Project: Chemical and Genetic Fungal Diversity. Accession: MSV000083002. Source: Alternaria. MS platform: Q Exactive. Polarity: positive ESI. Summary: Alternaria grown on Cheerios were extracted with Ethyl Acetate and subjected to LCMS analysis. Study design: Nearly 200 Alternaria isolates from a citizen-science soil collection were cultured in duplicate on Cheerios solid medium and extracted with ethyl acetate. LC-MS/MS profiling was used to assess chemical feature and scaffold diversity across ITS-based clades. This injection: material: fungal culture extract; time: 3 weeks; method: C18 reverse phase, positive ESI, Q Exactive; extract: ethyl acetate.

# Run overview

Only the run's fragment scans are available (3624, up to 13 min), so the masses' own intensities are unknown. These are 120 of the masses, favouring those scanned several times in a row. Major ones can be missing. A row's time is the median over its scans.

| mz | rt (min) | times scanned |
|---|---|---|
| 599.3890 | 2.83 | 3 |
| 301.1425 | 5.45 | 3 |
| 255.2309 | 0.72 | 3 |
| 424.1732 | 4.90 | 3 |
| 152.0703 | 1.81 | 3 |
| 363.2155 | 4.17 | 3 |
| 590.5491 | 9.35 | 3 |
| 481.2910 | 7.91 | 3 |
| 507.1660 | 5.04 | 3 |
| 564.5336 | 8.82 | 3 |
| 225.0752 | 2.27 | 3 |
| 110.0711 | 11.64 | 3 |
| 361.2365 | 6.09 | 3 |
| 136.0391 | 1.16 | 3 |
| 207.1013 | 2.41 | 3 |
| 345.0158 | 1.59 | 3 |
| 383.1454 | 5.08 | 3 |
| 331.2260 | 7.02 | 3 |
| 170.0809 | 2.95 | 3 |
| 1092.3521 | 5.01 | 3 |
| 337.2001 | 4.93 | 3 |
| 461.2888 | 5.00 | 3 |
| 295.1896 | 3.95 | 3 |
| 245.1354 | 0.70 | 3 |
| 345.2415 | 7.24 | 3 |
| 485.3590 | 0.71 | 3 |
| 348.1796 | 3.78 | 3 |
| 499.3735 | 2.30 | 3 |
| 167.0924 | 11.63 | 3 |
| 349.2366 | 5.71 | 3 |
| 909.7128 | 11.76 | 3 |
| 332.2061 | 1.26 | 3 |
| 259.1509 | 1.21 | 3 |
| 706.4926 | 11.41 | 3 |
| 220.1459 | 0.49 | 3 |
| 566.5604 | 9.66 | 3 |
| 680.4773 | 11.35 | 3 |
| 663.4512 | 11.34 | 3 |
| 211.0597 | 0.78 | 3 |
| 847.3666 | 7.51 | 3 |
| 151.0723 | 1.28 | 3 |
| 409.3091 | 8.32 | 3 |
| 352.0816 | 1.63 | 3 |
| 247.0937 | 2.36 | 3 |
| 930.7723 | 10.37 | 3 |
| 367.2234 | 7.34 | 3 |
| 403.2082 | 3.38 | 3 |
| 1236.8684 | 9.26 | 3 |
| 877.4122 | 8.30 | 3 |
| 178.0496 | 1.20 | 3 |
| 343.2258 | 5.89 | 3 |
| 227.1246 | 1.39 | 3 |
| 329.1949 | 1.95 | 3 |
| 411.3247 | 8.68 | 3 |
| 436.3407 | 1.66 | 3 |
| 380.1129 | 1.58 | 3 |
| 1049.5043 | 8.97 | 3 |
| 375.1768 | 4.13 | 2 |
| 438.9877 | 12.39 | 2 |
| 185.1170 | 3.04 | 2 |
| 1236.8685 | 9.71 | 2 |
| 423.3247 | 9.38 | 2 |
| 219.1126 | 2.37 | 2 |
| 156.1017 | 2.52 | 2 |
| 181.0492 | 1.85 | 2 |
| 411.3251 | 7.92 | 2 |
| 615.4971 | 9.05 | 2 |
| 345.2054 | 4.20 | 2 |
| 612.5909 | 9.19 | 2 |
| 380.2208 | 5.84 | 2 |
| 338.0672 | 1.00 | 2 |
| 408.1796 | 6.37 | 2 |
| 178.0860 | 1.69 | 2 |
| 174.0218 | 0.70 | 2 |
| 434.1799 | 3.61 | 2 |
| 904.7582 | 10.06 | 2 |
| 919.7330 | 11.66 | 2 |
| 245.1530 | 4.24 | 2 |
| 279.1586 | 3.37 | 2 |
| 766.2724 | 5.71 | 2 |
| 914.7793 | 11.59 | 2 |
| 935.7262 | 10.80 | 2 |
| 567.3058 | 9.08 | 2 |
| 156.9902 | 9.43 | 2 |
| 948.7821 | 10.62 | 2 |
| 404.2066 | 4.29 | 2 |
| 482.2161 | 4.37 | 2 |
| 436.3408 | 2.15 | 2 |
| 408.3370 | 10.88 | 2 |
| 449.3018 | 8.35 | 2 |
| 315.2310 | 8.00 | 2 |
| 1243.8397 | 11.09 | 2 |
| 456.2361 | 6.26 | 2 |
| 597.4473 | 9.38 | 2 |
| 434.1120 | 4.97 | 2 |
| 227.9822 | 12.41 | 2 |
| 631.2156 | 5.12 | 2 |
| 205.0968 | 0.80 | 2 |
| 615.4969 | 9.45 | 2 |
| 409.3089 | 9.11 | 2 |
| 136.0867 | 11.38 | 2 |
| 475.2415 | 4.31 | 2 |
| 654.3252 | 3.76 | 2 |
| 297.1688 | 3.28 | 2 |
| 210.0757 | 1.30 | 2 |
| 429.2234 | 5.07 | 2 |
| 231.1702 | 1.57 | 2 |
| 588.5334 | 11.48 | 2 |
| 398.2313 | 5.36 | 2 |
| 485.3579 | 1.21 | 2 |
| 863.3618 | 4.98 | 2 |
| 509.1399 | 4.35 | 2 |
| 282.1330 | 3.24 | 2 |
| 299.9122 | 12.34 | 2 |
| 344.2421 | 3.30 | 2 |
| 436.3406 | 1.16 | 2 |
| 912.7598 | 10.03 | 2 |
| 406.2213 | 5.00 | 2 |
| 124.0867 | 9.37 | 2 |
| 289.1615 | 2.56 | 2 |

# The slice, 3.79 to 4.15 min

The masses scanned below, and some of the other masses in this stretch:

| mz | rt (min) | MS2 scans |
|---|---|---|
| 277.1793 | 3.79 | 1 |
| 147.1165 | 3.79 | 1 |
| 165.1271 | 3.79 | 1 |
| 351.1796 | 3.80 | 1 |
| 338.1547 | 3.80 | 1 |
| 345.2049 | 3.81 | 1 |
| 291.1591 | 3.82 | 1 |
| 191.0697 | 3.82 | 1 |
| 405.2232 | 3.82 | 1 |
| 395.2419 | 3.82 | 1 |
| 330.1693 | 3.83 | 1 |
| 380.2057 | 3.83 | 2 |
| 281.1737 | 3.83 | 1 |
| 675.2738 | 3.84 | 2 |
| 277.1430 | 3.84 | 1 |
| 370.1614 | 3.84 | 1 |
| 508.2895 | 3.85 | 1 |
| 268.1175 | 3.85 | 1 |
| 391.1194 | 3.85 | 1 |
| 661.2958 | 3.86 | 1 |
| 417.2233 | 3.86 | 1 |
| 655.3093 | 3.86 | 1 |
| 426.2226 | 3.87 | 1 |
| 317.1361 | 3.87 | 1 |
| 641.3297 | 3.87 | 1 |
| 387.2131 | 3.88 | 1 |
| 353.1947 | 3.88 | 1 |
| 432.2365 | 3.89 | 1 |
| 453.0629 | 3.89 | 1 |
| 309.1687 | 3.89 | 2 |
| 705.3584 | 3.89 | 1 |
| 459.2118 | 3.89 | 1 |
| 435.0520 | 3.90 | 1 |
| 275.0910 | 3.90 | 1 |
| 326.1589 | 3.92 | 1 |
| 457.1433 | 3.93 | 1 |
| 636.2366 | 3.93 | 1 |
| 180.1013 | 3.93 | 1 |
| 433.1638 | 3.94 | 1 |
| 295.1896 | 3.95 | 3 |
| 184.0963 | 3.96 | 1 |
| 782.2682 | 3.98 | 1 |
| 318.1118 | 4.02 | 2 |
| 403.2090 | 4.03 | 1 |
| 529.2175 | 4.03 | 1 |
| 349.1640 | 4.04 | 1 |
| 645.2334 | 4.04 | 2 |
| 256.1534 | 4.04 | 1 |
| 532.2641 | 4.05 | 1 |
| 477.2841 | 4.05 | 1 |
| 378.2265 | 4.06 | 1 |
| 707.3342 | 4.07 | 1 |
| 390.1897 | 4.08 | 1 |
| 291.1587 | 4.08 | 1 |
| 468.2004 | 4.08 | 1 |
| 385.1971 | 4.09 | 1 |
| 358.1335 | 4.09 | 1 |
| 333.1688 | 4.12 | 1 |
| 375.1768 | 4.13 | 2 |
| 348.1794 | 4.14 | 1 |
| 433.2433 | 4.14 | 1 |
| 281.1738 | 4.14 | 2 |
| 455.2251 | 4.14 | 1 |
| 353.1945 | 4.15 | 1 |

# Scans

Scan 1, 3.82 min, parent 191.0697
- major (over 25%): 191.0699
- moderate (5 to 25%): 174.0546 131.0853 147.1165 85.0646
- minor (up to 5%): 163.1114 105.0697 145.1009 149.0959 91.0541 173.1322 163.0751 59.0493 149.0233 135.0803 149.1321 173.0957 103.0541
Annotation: Ion C11H11O3+, likely [M+H]+ of C11H10O3; structure open.

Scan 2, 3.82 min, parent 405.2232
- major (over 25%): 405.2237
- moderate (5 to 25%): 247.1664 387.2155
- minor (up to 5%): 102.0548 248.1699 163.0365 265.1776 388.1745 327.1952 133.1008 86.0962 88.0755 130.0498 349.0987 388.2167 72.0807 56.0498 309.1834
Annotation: Tentative composition C21H34NaO6+. This scan alone may not settle the call.
Peak assignments: 133.1008: C10H13+; 163.0365: C7H8NaO3+; 247.1664: C14H24NaO2+; 265.1776: C14H26NaO3+; 309.1834: C21H25O2+; 327.1952: C21H27O3+; 405.2237: precursor

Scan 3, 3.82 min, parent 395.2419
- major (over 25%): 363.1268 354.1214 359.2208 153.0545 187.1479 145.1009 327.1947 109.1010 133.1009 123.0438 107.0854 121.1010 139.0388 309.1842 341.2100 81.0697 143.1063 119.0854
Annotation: Tentative composition C22H35O6+.
Peak assignments: 81.0697: C6H9+; 107.0854: C8H11+; 109.1010: C8H13+; 119.0854: C9H11+; 121.1010: C9H13+; 123.0438: C7H7O2+; 133.1009: C10H13+; 139.0388: C7H7O3+; 143.1063: C8H15O2+; 145.1009: C11H13+; 153.0545: C8H9O3+; 187.1479: C14H19+; 309.1842: C21H25O2+; 327.1947: C21H27O3+; 341.2100: C22H29O3+; 359.2208: C22H31O4+

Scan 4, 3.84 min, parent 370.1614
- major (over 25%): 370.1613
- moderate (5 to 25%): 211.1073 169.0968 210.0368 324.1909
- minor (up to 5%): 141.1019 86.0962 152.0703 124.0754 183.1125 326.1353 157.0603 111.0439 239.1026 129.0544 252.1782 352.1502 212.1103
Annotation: Tentative composition C19H25NNaO5+. This scan alone may not settle the call.

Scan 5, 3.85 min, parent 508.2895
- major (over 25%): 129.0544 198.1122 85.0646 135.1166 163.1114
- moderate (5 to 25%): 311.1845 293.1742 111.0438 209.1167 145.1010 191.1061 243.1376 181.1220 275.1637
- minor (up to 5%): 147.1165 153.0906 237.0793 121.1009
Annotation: Tentative composition C27H42NO8+.
Peak assignments: 85.0646: C5H9O+; 111.0438: C6H7O2+; 129.0544: C6H9O3+; 135.1166: C10H15+; 145.1010: C11H13+; 147.1165: C11H15+; 153.0906: C9H13O2+; 163.1114: C11H15O+; 181.1220: C11H17O2+; 191.1061: C12H15O2+; 198.1122: C10H16NO3+; 209.1167: C12H17O3+; 243.1376: C16H19O2+; 275.1637: C17H23O3+; 293.1742: C17H25O4+; 311.1845: C17H27O5+

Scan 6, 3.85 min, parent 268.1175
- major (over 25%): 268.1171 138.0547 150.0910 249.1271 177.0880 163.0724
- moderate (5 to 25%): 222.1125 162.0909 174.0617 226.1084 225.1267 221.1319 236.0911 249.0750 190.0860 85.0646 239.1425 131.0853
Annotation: Tentative composition C13H18NO5+.
Peak assignments: 85.0646: C5H9O+; 131.0853: C10H11+; 138.0547: C7H8NO2+; 150.0910: C9H12NO+; 162.0909: C10H12NO+; 190.0860: C11H12NO2+; 222.1125: C12H16NO3+; 236.0911: C12H14NO4+; 268.1171: precursor

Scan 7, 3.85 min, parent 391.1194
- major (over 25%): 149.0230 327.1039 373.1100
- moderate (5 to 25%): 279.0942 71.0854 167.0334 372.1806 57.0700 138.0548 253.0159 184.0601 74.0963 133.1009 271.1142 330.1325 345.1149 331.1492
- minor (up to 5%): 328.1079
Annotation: Tentative formulas, best first: C14H24N4O5PS+, score 0.20. Neutral losses: H2O to 373.1100, CH2O2 + H2O to 327.1039. By mass alone: 138.0548 C7H8NO2+, 133.1009 C10H13+, 74.0963 C4H12N+, 71.0854 C5H11+, 57.0700 C4H9+.

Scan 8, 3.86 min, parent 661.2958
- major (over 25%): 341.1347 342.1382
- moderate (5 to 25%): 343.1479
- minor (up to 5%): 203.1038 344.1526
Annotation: Tentative formulas, best first: C36H46NaO10+, score 0.38.

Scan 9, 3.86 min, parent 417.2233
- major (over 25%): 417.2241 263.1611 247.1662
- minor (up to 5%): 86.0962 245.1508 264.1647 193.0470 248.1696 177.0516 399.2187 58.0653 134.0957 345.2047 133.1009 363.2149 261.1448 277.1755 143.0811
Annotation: By mass alone: 86.0962 C5H12N+.

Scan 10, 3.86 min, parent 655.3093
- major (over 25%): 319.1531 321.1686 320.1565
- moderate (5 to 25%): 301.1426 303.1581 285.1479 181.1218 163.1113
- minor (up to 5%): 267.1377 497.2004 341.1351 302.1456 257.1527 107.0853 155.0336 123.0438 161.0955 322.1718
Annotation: Tentative composition C36H47O11+.
Peak assignments: 163.1113: C11H15O+; 181.1218: C11H17O2+; 267.1377: C18H19O2+; 285.1479: C18H21O3+; 301.1426: C18H21O4+; 303.1581: C18H23O4+; 319.1531: C18H23O5+; 321.1686: C18H25O5+

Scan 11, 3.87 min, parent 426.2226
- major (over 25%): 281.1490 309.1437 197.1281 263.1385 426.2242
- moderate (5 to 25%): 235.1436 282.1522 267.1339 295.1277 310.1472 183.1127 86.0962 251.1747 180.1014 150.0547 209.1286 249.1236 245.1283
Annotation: Tentative composition C20H32N3O7+.
Peak assignments: 86.0962: C5H12N+; 150.0547: C8H8NO2+; 180.1014: C10H14NO2+; 183.1127: C9H15N2O2+; 197.1281: C10H17N2O2+; 209.1286: C11H17N2O2+; 235.1436: C13H19N2O2+; 245.1283: C14H17N2O2+; 249.1236: C13H17N2O3+; 251.1747: C14H23N2O2+; 263.1385: C14H19N2O3+; 267.1339: C13H19N2O4+; 281.1490: C14H21N2O4+; 295.1277: C14H19N2O5+; 309.1437: C15H21N2O5+; 426.2242: precursor

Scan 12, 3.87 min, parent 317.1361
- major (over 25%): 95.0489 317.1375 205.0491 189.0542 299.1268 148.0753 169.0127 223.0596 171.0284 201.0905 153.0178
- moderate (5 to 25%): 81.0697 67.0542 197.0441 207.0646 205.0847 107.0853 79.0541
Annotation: Tentative composition C18H21O5+.
Peak assignments: 67.0542: C5H7+; 79.0541: C6H7+; 81.0697: C6H9+; 95.0489: C6H7O+; 107.0853: C8H11+; 153.0178: C7H5O4+; 169.0127: C7H5O5+; 171.0284: C7H7O5+; 189.0542: C11H9O3+; 197.0441: C9H9O5+; 201.0905: C13H13O2+; 205.0491: C11H9O4+; 205.0847: C12H13O3+; 207.0646: C11H11O4+; 223.0596: C11H11O5+; 299.1268: C18H19O4+; 317.1375: precursor
Possible structures for C18H20O5 [M+H]+ (probability): CC=CC=CC(=O)CCCC=Cc1cc(O)cc(O)c1C(=O)O (in silico): 0.06; Monocillin VI, CC1CC=CCCC=CC(=O)Cc2cc(O)cc(O)c2C(=O)O1: 0.04; none of these: 0.90

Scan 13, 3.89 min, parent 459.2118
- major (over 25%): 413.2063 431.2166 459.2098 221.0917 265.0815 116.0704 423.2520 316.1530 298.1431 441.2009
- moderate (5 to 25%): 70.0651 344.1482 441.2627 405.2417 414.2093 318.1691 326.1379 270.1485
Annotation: Composition C24H31N2O7+; not identified further. Likely class: Carboxylic acids and derivatives.
Peak assignments: 70.0651: C4H8N+; 116.0704: C5H10NO2+; 221.0917: C11H13N2O3+; 265.0815: C12H13N2O5+; 270.1485: C17H20NO2+; 298.1431: C18H20NO3+; 316.1530: C18H22NO4+; 318.1691: C18H24NO4+; 326.1379: C19H20NO4+; 344.1482: C19H22NO5+; 413.2063: C23H29N2O5+; 431.2166: C23H31N2O6+; 441.2009: C24H29N2O6+; 459.2098: precursor

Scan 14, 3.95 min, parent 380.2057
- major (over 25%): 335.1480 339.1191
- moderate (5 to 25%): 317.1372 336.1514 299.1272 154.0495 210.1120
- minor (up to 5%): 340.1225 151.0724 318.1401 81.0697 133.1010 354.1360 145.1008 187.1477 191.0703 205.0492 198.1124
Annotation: Ion C20H30NO6+, likely [M+NH4]+ of C20H26O6; structure open. This scan alone may not settle the call.
Peak assignments: 154.0495: C7H8NO3+; 210.1120: C11H16NO3+; 299.1272: C18H19O4+; 317.1372: C18H21O5+; 335.1480: C18H23O6+

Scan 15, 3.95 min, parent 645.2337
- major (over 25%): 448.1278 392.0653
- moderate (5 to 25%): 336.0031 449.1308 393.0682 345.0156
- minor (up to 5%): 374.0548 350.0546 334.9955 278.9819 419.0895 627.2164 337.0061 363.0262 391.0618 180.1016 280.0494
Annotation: Tentative composition C33H39O13+. The selected precursor is its M+2 isotope peak.

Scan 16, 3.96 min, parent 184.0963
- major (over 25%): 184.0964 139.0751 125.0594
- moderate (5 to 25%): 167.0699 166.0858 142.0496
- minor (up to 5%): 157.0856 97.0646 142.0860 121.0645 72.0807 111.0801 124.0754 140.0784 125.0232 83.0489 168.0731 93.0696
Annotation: Ion C9H14NO3+, likely [M+H]+ of C9H13NO3; structure open.
Peak assignments: 72.0807: C4H10N+; 97.0646: C6H9O+; 111.0801: C7H11O+; 121.0645: C8H9O+; 124.0754: C7H10NO+; 125.0232: C6H5O3+; 125.0594: C7H9O2+; 139.0751: C8H11O2+; 142.0496: C6H8NO3+; 142.0860: C7H12NO2+; 157.0856: C8H13O3+; 166.0858: C9H12NO2+; 167.0699: C9H11O3+; 184.0964: precursor
Possible structures for C9H13NO3 [M+H]+ (probability): 3-Aipta, CC(=O)C1=C(O)C(C(C)C)NC1=O: 0.15; none of these: 0.85

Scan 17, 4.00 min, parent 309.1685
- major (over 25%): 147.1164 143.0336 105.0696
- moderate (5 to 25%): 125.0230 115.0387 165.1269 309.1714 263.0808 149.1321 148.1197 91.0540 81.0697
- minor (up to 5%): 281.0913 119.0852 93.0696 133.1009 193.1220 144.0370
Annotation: Tentative composition C17H25O5+. This ion alone may not settle the call.
Peak assignments: 81.0697: C6H9+; 91.0540: C7H7+; 93.0696: C7H9+; 105.0696: C8H9+; 115.0387: C5H7O3+; 119.0852: C9H11+; 125.0230: C6H5O3+; 133.1009: C10H13+; 143.0336: C6H7O4+; 147.1164: C11H15+; 149.1321: C11H17+; 165.1269: C11H17O+; 193.1220: C12H17O2+; 309.1714: precursor

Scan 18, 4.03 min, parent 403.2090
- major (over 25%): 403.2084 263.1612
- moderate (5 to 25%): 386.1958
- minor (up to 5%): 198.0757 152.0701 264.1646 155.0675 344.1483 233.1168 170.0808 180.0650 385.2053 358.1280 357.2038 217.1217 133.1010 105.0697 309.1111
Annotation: Ion C21H32NaO6+, likely [M+Na]+ of C21H32O6; structure open. This scan alone may not settle the call.
Peak assignments: 155.0675: C6H12NaO3+; 233.1168: C14H17O3+; 263.1612: C14H24NaO3+; 403.2084: precursor
Possible structures for C21H32O6 [M+Na]+ (probability): Tricycloalterfurene C, CC(=CC1CC2(C)OC3=C(CC2O1)C(=O)CCC3O)CCC(O)C(C)(C)O: 0.11; Tricycloalterfurene D, CC(=CC1CC2(C)OC3=C(CC2O1)C(=O)C(O)CC3)CCC(O)C(C)(C)O: 0.11; CC1CC(=O)C2=C(O1)OC1(C)CCC3(O)C(C)(C)C(O)CC(O)C3(C)C1C2: 0.05; none of these: 0.73

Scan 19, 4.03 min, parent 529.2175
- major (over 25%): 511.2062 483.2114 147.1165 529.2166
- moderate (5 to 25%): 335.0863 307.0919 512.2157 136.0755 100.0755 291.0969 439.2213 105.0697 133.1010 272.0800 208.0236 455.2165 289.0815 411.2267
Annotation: Tentative formulas, best first: C27H33N2O9+, score 0.83. If C27H33N2O9+: fragment formulas: 511.2062 C27H31N2O8+, 483.2114 C26H31N2O7+, 455.2165 C25H31N2O6+, 439.2213 C25H31N2O5+, 411.2267 C24H31N2O4+, 335.0863 C15H15N2O7+, 307.0919 C14H15N2O6+, 291.0969 C14H15N2O5+, 289.0815 C14H13N2O5+, 208.0236 C9H6NO5+, 147.1165 C11H15+, 136.0755 C8H10NO+, 133.1010 C10H13+, 105.0697 C8H9+, 100.0755 C5H10NO+. Neutral losses: H2O to 511.2062, CH2O2 to 483.2114, C2H2O3 to 455.2165.

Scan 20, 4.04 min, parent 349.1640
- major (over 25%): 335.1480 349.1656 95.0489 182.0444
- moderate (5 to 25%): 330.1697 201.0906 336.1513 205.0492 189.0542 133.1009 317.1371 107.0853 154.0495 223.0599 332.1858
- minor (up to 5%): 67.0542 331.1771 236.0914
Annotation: Ion C19H25O6+, likely [M+H]+ of C19H24O6; structure open.
Peak assignments: 67.0542: C5H7+; 95.0489: C6H7O+; 107.0853: C8H11+; 133.1009: C10H13+; 189.0542: C11H9O3+; 201.0906: C13H13O2+; 205.0492: C11H9O4+; 223.0599: C11H11O5+; 317.1371: C18H21O5+; 335.1480: C18H23O6+; 349.1656: precursor

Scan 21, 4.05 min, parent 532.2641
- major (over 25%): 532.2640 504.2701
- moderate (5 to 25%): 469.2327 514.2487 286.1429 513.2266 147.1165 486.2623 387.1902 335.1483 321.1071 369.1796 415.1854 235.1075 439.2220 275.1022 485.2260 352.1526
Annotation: Ion C27H38N3O8+, likely [M+H]+ of C27H37N3O8; structure open.
Peak assignments: 147.1165: C11H15+; 235.1075: C12H15N2O3+; 275.1022: C14H15N2O4+; 286.1429: C17H20NO3+; 321.1071: C15H17N2O6+; 335.1483: C18H23O6+; 352.1526: C21H22NO4+; 369.1796: C21H25N2O4+; 387.1902: C21H27N2O5+; 415.1854: C22H27N2O6+; 439.2220: C25H31N2O5+; 469.2327: C26H33N2O6+; 485.2260: C26H33N2O7+; 504.2701: C26H38N3O7+; 532.2640: precursor

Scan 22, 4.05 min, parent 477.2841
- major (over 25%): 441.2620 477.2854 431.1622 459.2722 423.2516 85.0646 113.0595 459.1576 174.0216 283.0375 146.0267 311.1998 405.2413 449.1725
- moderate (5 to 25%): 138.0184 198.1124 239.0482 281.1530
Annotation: Tentative composition C27H41O7+.

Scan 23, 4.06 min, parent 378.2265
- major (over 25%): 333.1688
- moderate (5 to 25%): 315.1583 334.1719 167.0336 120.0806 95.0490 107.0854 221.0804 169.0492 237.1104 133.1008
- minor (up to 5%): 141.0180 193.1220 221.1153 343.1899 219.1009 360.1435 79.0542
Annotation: Ion C21H32NO5+, likely [M+NH4]+ of C21H28O5; structure open.
Peak assignments: 95.0490: C6H7O+; 107.0854: C8H11+; 133.1008: C10H13+; 167.0336: C8H7O4+; 169.0492: C8H9O4+; 221.0804: C12H13O4+; 315.1583: C19H23O4+; 333.1688: C19H25O5+

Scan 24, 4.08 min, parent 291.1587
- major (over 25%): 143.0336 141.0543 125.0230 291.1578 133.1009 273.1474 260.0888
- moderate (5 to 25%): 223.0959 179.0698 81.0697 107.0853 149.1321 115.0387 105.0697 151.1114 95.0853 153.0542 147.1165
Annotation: Composition C17H23O4+; not identified further.
Peak assignments: 81.0697: C6H9+; 95.0853: C7H11+; 105.0697: C8H9+; 107.0853: C8H11+; 115.0387: C5H7O3+; 125.0230: C6H5O3+; 133.1009: C10H13+; 141.0543: C7H9O3+; 143.0336: C6H7O4+; 147.1165: C11H15+; 149.1321: C11H17+; 151.1114: C10H15O+; 153.0542: C8H9O3+; 179.0698: C10H11O3+; 223.0959: C12H15O4+; 273.1474: C17H21O3+; 291.1578: precursor

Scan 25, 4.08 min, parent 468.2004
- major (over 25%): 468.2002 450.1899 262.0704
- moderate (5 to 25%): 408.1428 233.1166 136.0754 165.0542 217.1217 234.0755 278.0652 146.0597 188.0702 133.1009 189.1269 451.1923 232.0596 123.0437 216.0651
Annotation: Composition C26H30NO7+; not identified further.
Peak assignments: 123.0437: C7H7O2+; 133.1009: C10H13+; 136.0754: C8H10NO+; 146.0597: C9H8NO+; 165.0542: C9H9O3+; 188.0702: C11H10NO2+; 189.1269: C13H17O+; 216.0651: C12H10NO3+; 217.1217: C14H17O2+; 232.0596: C12H10NO4+; 233.1166: C14H17O3+; 234.0755: C12H12NO4+; 262.0704: C13H12NO5+; 278.0652: C13H12NO6+; 408.1428: C23H22NO6+; 450.1899: C26H28NO6+; 468.2002: precursor

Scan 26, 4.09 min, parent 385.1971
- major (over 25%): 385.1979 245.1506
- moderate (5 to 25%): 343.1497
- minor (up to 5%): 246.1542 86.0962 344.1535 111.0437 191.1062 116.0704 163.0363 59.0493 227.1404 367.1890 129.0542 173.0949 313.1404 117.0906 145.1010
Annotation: Ion C21H30NaO5+, likely [M+Na]+ of C21H30O5; structure open.
Peak assignments: 245.1506: C14H22NaO2+; 343.1497: C18H24NaO5+; 385.1979: precursor
Possible structures for C21H30O5 [M+Na]+ (probability): Talarolutin A, CC1CC(=O)C2=C(O1)OC1(C)CCC3C(C)(C)C(O)CC(=O)C3(C)C1C2: 0.09; CC1CC(=O)C2=C(O1)OC1(C)CCC3(O)C(C)(C)CCC(=O)C3(C)C1C2: 0.06; none of these: 0.85

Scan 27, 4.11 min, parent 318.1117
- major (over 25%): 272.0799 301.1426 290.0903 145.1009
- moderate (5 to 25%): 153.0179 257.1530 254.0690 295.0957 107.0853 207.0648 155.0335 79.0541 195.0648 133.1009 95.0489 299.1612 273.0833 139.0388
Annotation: By mass alone: 155.0335 C7H7O4+, 145.1009 C11H13+, 139.0388 C7H7O3+, 133.1009 C10H13+, 107.0853 C8H11+, 95.0489 C6H7O+, 79.0541 C6H7+.

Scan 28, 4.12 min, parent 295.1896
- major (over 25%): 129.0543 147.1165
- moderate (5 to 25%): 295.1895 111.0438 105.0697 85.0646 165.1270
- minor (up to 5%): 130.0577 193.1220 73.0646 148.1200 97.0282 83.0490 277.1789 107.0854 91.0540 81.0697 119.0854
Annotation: Ion C17H27O4+, likely [M+H]+ of C17H26O4; structure open.
Peak assignments: 85.0646: C5H9O+; 105.0697: C8H9+; 111.0438: C6H7O2+; 129.0543: C6H9O3+; 147.1165: C11H15+; 165.1270: C11H17O+; 295.1895: precursor

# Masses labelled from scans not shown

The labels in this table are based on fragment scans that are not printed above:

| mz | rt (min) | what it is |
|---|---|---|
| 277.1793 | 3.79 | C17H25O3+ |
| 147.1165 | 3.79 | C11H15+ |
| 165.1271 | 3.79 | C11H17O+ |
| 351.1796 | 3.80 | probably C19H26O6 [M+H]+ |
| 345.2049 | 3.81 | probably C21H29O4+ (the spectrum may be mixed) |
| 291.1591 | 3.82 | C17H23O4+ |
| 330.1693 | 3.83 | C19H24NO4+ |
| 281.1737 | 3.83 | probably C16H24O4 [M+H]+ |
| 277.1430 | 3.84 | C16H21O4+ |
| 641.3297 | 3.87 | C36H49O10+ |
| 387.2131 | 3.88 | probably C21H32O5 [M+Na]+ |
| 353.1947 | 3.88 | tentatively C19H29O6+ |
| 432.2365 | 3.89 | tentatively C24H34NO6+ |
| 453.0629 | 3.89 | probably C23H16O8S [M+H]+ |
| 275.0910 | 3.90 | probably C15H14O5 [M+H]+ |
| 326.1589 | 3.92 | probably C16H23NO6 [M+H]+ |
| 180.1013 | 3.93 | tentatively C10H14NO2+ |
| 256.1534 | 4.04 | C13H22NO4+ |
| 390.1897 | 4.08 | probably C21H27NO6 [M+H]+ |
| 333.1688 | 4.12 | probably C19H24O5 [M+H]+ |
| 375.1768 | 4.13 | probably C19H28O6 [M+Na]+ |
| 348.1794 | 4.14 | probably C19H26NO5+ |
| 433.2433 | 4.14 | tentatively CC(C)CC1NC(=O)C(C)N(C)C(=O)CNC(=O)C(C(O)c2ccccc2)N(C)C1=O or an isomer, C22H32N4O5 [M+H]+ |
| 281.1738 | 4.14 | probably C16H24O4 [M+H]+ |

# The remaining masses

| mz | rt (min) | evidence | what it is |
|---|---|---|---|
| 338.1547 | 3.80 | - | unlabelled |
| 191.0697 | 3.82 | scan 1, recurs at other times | probably C11H10O3 [M+H]+ (perhaps background, or a peak's tail) |
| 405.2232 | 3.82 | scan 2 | tentatively C21H34NaO6+ |
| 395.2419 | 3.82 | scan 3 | tentatively C22H35O6+ |
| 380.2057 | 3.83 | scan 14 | probably C20H26O6 [M+NH4]+ |
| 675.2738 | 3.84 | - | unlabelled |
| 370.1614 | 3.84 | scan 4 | tentatively C19H25NNaO5+ |
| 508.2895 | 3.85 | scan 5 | tentatively C27H42NO8+ |
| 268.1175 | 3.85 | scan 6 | tentatively C13H18NO5+ |
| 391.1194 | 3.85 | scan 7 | unlabelled |
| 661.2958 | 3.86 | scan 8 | unlabelled |
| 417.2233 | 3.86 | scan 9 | unlabelled |
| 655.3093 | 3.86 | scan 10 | tentatively C36H47O11+ |
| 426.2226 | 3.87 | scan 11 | tentatively C20H32N3O7+ |
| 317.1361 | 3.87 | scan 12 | tentatively C18H21O5+ |
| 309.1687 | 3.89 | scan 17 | tentatively C17H25O5+ |
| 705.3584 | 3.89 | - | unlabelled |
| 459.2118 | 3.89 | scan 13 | C24H31N2O7+ |
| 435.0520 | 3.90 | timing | probably [M+H-H2O]+ of the molecule that gives 453.0629 (C23H16O8S) |
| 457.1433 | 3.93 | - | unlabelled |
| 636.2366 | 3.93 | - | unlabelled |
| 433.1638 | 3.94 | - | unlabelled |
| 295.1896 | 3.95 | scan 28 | probably C17H26O4 [M+H]+ |
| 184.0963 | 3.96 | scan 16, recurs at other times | probably C9H13NO3 [M+H]+ (perhaps background, or a peak's tail) |
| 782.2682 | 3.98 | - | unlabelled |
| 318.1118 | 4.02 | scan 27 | unlabelled |
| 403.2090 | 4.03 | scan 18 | probably C21H32O6 [M+Na]+ |
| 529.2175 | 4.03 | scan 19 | unlabelled |
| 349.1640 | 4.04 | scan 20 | probably C19H24O6 [M+H]+ |
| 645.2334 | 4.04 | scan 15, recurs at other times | perhaps an isotope peak of C33H39O13+ (perhaps background, or a peak's tail) |
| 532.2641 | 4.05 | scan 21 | probably C27H37N3O8 [M+H]+ |
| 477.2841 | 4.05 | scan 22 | tentatively C27H41O7+ |
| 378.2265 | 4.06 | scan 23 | probably C21H28O5 [M+NH4]+ |
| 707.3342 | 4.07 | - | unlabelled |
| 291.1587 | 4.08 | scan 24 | C17H23O4+ |
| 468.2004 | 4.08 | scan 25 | C26H30NO7+ |
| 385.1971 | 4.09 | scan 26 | probably C21H30O5 [M+Na]+ |
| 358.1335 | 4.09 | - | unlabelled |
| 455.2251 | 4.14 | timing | probably [M+Na]+ of the molecule that gives 433.2433 (C22H32N4O5) |
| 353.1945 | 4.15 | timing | probably [M+H]+ of the molecule that gives 375.1768 (C19H28O6) |

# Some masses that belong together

- At 3.89 min, 2 masses probably come from one molecule, C23H16O8S: 453.0629 [M+H]+ and 435.0520 [M+H-H2O]+.
- At 4.13 min, 2 masses probably come from one molecule, C19H28O6: 375.1768 [M+Na]+ and 353.1945 [M+H]+.
- At 4.14 min, 2 masses probably come from one molecule, tentatively CC(C)CC1NC(=O)C(C)N(C)C(=O)CNC(=O)C(C(O)c2ccccc2)N(C)C1=O or an isomer (C22H32N4O5): 433.2433 [M+H]+ and 455.2251 [M+Na]+.